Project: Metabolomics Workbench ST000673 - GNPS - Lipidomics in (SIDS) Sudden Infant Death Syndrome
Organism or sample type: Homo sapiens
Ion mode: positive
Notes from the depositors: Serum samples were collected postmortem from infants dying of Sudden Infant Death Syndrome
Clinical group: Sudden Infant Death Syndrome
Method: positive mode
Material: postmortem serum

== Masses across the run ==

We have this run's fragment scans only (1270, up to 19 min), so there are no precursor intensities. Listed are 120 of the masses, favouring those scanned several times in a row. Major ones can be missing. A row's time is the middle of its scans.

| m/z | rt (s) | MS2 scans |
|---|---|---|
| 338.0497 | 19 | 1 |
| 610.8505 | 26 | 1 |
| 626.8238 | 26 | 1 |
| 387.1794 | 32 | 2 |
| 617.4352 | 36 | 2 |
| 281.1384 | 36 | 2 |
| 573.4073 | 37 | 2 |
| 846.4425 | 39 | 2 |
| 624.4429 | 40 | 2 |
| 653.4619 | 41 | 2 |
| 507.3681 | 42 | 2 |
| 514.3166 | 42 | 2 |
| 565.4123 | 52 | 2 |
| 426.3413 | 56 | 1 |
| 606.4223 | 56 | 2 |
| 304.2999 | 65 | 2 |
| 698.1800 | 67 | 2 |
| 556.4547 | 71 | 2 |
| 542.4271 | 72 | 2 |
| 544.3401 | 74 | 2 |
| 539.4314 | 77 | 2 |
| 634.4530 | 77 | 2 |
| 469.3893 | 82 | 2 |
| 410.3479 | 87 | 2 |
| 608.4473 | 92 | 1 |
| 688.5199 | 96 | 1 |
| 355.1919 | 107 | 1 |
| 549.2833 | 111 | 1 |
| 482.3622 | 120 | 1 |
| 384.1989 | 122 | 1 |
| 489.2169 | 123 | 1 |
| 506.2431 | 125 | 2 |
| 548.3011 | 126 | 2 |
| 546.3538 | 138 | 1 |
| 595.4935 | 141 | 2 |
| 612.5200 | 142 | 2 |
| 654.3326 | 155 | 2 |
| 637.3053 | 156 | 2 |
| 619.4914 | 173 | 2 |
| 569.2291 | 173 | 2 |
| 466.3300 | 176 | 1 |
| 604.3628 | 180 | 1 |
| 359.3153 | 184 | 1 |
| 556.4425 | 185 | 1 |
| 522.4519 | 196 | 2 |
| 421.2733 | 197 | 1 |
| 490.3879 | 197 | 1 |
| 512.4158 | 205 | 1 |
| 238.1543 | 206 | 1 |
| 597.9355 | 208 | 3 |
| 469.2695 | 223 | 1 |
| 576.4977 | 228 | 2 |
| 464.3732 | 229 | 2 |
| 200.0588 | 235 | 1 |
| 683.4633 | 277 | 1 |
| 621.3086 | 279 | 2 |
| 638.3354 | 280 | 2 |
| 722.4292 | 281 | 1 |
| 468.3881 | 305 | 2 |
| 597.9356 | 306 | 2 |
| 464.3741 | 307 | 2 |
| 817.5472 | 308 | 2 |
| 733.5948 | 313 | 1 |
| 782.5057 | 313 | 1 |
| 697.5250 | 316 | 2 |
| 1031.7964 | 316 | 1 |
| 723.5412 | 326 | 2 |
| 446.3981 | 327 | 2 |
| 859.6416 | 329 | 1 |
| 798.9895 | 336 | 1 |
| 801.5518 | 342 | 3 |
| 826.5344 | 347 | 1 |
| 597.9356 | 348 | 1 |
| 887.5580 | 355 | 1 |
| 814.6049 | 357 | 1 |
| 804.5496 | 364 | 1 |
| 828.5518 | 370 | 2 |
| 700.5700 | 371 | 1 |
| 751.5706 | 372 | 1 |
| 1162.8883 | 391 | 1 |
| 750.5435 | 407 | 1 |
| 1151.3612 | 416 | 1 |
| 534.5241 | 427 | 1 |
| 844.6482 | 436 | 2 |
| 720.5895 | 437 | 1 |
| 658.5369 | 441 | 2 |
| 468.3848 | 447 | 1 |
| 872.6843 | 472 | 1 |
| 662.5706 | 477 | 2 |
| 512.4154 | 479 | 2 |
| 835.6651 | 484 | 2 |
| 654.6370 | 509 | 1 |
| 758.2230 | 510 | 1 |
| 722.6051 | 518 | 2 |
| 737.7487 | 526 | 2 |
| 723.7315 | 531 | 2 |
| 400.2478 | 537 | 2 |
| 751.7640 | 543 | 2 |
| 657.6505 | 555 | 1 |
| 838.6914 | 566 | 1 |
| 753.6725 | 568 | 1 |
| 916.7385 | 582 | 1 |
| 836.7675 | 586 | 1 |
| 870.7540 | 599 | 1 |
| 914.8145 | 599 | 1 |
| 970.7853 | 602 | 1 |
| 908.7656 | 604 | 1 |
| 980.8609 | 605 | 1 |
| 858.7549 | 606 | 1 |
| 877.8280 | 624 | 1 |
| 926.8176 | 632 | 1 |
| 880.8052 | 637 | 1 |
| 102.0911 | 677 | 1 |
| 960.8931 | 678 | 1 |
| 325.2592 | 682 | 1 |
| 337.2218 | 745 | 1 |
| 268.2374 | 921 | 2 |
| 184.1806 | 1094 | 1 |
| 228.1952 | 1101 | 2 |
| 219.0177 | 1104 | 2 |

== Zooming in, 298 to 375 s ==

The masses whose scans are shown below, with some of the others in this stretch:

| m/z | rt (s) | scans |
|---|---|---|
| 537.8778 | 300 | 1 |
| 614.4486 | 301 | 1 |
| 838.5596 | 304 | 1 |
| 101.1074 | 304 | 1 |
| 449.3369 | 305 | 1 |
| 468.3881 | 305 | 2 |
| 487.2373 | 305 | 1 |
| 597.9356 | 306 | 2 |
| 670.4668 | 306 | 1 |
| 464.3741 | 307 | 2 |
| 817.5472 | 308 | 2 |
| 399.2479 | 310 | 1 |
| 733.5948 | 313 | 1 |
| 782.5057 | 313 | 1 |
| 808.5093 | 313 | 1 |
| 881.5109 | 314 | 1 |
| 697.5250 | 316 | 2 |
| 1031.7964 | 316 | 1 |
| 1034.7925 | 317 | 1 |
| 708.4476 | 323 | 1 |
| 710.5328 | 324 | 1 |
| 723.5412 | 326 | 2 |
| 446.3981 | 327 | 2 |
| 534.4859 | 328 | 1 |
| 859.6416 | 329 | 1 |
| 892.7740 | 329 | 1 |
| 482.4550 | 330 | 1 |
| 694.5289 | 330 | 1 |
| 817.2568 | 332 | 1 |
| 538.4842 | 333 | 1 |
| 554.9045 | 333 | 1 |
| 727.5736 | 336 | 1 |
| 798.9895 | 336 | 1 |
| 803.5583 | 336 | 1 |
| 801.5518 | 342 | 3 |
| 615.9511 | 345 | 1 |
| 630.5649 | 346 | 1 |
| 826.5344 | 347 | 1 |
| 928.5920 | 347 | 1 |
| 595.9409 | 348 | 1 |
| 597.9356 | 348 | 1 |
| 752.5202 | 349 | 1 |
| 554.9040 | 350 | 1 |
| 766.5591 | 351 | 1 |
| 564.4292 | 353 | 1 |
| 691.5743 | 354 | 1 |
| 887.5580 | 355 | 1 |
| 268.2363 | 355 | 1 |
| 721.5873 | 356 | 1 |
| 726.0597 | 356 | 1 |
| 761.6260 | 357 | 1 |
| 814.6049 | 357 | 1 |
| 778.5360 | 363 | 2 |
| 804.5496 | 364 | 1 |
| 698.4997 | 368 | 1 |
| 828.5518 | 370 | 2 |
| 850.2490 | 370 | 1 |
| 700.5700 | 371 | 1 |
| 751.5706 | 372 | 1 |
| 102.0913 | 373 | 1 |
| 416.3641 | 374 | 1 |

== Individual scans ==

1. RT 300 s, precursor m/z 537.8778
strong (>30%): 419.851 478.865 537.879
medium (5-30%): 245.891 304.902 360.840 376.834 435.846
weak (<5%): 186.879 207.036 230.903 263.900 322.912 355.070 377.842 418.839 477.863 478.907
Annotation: Likely inorganic or metal-containing ion. Confidence 0.80.

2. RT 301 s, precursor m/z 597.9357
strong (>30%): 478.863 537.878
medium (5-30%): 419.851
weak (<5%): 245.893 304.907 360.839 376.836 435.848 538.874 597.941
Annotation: Likely inorganic or metal-containing ion. Confidence 0.80.

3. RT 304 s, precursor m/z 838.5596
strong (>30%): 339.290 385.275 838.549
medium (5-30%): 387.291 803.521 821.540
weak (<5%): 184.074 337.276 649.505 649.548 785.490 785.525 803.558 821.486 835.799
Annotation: Ion formula probably C46H81NO10P+.
Peak formulas, by exact mass: m/z 339.290 C21H39O3+; m/z 385.275 C25H37O3+; m/z 387.291 C25H39O3+; m/z 803.521 C46H76O9P+ (H2O + NH3 lost)

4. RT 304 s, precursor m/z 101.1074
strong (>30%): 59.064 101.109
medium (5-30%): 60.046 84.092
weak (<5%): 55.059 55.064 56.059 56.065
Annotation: The ion is C5H13N2+. Possibly formed in the source.

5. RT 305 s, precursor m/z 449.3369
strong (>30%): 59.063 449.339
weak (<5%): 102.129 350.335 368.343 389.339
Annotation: Ion formula probably C29H46NaO2+. Another ion of the same compound would help confirm this.

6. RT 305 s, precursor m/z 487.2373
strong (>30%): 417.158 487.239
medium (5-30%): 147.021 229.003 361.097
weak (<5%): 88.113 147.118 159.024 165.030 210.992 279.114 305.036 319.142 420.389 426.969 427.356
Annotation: C24H41O6P2+; most likely C24H40O6P2 as [M+H]+. No structure assigned. Confidence 0.78.
Chance of each structure for C24H40O6P2 [M+H]+: CC(C)(C)COP1OCC2(CO1)COP(Oc1ccc(C(C)(C)C)cc1C(C)(C)C)OC2 (in silico), p=20%; not listed, p=80%
Peak formulas, by exact mass: m/z 147.021 C5H8O3P+; m/z 210.992 C5H9O5P2+; m/z 229.003 C5H11O6P2+; m/z 361.097 C15H23O6P2+; m/z 417.158 C19H31O6P2+ (C5H10 lost); m/z 487.239 C24H41O6P2+ (precursor)

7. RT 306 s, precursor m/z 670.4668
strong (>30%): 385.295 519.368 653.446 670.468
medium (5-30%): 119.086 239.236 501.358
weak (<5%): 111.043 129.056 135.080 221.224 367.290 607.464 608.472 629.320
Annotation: Ion formula probably C40H64NO7+. Confidence 0.62.
Peak formulas, by exact mass: m/z 119.086 C9H11+; m/z 239.236 C16H31O+; m/z 385.295 C22H41O5+; m/z 501.358 C31H49O5+; m/z 519.368 C31H51O6+; m/z 670.468 C40H64NO7+ (precursor)

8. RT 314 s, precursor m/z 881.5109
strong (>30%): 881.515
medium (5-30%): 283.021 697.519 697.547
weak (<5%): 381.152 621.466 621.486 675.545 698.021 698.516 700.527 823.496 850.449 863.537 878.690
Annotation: A weak lead: PI 36:4, C45H79O13P, [M+Na]+. This scan alone may not settle the call. Confidence 0.70.

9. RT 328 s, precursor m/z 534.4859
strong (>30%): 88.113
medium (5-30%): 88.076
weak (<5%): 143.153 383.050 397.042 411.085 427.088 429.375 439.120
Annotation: Candidate ion formulas, none certain: C34H64NO3+ 0.60. If right, neutral C34H63NO3, [M+H]+. Assuming C34H64NO3+: fragment formulas: 88.113 C5H14N+, 88.076 C4H10NO+. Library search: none.

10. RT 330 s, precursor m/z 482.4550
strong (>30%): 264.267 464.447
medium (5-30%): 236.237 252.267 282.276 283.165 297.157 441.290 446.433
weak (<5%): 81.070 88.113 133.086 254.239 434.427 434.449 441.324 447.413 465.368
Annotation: A weak lead: Cer 30:1;O2, C30H59NO3, [M+H]+. Confidence 0.63.
Peak formulas, by exact mass: m/z 236.237 C16H30N+; m/z 264.267 C18H34N+; m/z 464.447 C30H58NO2+ (H2O lost)

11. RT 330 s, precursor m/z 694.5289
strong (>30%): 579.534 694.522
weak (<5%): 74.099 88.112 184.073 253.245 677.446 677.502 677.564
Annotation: Candidate ion formulas, none certain: C37H78NO6P2+ 0.33. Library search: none.

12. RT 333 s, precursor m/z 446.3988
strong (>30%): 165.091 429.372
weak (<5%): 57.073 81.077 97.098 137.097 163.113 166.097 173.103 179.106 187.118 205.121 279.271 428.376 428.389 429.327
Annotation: Ion formula probably C29H52NO2+. Confidence 0.65.
Peak formulas, by exact mass: m/z 165.091 C10H13O2+; m/z 429.372 C29H49O2+ (NH3 lost)

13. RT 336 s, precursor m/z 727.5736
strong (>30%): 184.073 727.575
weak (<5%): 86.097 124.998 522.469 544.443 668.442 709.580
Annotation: Lipid: SM 36:3;O2 (C41H79N2O6P, [M+H]+). Only the total of carbons and double bonds is known.
Peak formulas, by exact mass: m/z 184.073 C5H15NO4P+; m/z 727.575 C41H80N2O6P+ (precursor)

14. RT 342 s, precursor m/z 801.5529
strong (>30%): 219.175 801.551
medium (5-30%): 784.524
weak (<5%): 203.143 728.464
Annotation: [M+NH4]+ of C48H69N3O6; best candidate, uncertain: Irganox 3114, CC(C)(C)c1cc(Cn2c(=O)n(Cc3cc(C(C)(C)C)c(O)c(C(C)(C)C)c3)c(=O)n(Cc3cc(C(C)(C)C)c(O)c(C(C)(C)C)c3)c2=O)cc(C(C)(C)C)c1O. Confidence 0.65.
Chance of each structure for C48H69N3O6 [M+NH4]+: Irganox 3114, CC(C)(C)c1cc(Cn2c(=O)n(Cc3cc(C(C)(C)C)c(O)c(C(C)(C)C)c3)c(=O)n(Cc3cc(C(C)(C)C)c(O)c(C(C)(C)C)c3)c2=O)cc(C(C)(C)C)c1O, p=65%; not listed, p=35%
Peak formulas, by exact mass: m/z 219.175 C15H23O+; m/z 784.524 C48H70N3O6+ (NH3 lost); m/z 801.551 C48H73N4O6+ (precursor)

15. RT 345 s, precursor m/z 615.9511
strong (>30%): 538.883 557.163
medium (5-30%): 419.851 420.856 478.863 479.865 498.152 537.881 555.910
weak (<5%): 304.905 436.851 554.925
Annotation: Likely inorganic or metal-containing ion. Confidence 0.65.

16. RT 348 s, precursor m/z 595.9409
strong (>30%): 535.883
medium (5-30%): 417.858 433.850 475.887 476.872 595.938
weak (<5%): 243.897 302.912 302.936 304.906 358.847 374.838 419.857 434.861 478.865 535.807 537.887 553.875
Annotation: Likely inorganic or metal-containing ion. Confidence 0.80.

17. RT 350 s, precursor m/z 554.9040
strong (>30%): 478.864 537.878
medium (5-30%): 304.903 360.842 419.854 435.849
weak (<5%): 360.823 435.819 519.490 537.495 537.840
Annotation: Likely inorganic or metal-containing ion. Confidence 0.80.

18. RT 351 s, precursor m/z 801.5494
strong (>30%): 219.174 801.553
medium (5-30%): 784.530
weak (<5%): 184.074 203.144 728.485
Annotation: [M+NH4]+ of C48H69N3O6; best candidate, uncertain: Irganox 3114, CC(C)(C)c1cc(Cn2c(=O)n(Cc3cc(C(C)(C)C)c(O)c(C(C)(C)C)c3)c(=O)n(Cc3cc(C(C)(C)C)c(O)c(C(C)(C)C)c3)c2=O)cc(C(C)(C)C)c1O. Confidence 0.64. Likely class: Benzene and substituted derivatives.
Chance of each structure for C48H69N3O6 [M+NH4]+: Irganox 3114, CC(C)(C)c1cc(Cn2c(=O)n(Cc3cc(C(C)(C)C)c(O)c(C(C)(C)C)c3)c(=O)n(Cc3cc(C(C)(C)C)c(O)c(C(C)(C)C)c3)c2=O)cc(C(C)(C)C)c1O, p=64%; not listed, p=36%
Peak formulas, by exact mass: m/z 219.174 C15H23O+; m/z 784.530 C48H70N3O6+ (NH3 lost); m/z 801.553 C48H73N4O6+ (precursor)

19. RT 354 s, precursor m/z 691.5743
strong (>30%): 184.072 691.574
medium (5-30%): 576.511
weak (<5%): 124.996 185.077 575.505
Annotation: Fragments are those of a sphingomyelin. Mass fits SM 33:0;O2, C38H79N2O6P, as [M+H]+.
Peak formulas, by exact mass: m/z 576.511 C33H71NO4P+; m/z 691.574 C38H80N2O6P+ (precursor)

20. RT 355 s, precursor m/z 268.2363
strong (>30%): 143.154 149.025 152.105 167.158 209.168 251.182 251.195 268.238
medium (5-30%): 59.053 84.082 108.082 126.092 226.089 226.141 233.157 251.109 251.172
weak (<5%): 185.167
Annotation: By mass alone: 143.154 C8H19N2+. No formula scored well. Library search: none.

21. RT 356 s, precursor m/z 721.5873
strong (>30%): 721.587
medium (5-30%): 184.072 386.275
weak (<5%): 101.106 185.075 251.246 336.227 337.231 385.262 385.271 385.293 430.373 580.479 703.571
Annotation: A weak lead: PC O-31:1, C39H78NO7P, [M+NH4]+. Confidence 0.59.

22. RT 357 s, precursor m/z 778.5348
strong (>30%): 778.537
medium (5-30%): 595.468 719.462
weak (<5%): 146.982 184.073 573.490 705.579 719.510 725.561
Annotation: Ion formula probably C42H78NNaO8P+. Confidence 0.51.
Peak formulas, by exact mass: m/z 146.982 C2H5NaO4P+; m/z 719.462 C39H69NaO8P+ (C3H9N lost); m/z 778.537 C42H78NNaO8P+ (precursor)

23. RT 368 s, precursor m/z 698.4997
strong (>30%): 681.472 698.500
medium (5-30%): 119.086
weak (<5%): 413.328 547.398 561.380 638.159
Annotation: Ion formula probably C42H68NO7+. Confidence 0.58.
Chance of each structure for C42H64O7 [M+NH4]+: CCCCCCCCCCCCCCCCCC(=O)OCC(O)C1OC(c2ccc(C)c(C)c2)OC2COC(c3ccc(C)c(C)c3)OC21, p=14%; not listed, p=86%
Peak formulas, by exact mass: m/z 119.086 C9H11+; m/z 547.398 C33H55O6+; m/z 681.472 C42H65O7+ (NH3 lost); m/z 698.500 C42H68NO7+ (precursor)

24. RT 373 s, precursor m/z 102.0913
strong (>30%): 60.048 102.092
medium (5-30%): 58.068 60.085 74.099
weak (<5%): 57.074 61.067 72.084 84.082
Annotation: Ion formula probably C5H12NO+.

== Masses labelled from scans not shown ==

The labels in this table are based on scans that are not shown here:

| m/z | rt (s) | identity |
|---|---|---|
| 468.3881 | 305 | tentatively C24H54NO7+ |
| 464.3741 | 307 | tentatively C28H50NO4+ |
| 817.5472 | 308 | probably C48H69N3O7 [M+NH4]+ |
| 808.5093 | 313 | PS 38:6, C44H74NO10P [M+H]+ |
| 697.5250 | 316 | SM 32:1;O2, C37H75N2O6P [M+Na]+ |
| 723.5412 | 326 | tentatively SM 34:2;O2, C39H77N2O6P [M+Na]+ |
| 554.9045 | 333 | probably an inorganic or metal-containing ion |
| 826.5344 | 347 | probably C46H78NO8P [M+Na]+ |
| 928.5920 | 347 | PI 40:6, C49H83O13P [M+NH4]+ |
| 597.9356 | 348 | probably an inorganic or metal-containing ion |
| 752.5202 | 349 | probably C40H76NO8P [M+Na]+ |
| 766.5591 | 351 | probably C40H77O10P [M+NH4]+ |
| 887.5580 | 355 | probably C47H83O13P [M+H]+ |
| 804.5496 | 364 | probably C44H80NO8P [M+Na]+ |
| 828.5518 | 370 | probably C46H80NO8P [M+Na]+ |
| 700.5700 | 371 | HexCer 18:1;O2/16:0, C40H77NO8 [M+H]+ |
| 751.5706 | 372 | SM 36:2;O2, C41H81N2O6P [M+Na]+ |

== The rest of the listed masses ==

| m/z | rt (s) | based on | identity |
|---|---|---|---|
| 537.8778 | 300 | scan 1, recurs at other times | probably an inorganic or metal-containing ion (perhaps background, or a peak's tail) |
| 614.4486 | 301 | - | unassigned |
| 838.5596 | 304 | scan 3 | tentatively C46H81NO10P+ |
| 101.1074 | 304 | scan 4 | probably C5H13N2+ |
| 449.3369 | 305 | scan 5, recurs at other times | tentatively C29H46NaO2+ (perhaps background, or a peak's tail) |
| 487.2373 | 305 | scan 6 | probably C24H40O6P2 [M+H]+ |
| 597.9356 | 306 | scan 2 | probably an inorganic or metal-containing ion |
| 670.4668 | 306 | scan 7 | tentatively C40H64NO7+ |
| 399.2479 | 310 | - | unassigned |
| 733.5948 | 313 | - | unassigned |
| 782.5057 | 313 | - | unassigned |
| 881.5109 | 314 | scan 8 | tentatively PI 36:4, C45H79O13P [M+Na]+ |
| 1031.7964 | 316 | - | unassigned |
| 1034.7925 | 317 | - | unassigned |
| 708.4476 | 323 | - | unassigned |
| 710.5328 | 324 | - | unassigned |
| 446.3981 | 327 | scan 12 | tentatively C29H52NO2+ |
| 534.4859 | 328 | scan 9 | unassigned |
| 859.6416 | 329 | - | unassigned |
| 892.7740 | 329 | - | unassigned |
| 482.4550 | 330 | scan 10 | tentatively Cer 30:1;O2, C30H59NO3 [M+H]+ |
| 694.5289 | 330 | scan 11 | unassigned |
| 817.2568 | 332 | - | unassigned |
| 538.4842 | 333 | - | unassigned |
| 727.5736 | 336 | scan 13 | SM 36:3;O2, C41H79N2O6P [M+H]+ |
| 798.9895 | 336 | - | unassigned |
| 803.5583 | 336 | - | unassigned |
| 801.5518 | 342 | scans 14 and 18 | tentatively Irganox 3114, C48H69N3O6 [M+NH4]+, usually a lab contaminant |
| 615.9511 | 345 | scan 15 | probably an inorganic or metal-containing ion |
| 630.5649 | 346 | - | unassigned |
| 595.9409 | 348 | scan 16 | probably an inorganic or metal-containing ion |
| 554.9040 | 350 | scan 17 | probably an inorganic or metal-containing ion |
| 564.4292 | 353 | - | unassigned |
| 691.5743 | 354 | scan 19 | SM 33:0;O2, C38H79N2O6P [M+H]+ |
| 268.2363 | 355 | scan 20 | unassigned |
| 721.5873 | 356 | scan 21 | tentatively PC O-31:1, C39H78NO7P [M+NH4]+ |
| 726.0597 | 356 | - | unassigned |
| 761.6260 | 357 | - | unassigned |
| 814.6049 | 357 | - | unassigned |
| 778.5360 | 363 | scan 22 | tentatively C42H78NNaO8P+ |
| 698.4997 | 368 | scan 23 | tentatively C42H68NO7+ |
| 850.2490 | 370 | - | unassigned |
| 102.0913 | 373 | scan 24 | tentatively C5H12NO+ |
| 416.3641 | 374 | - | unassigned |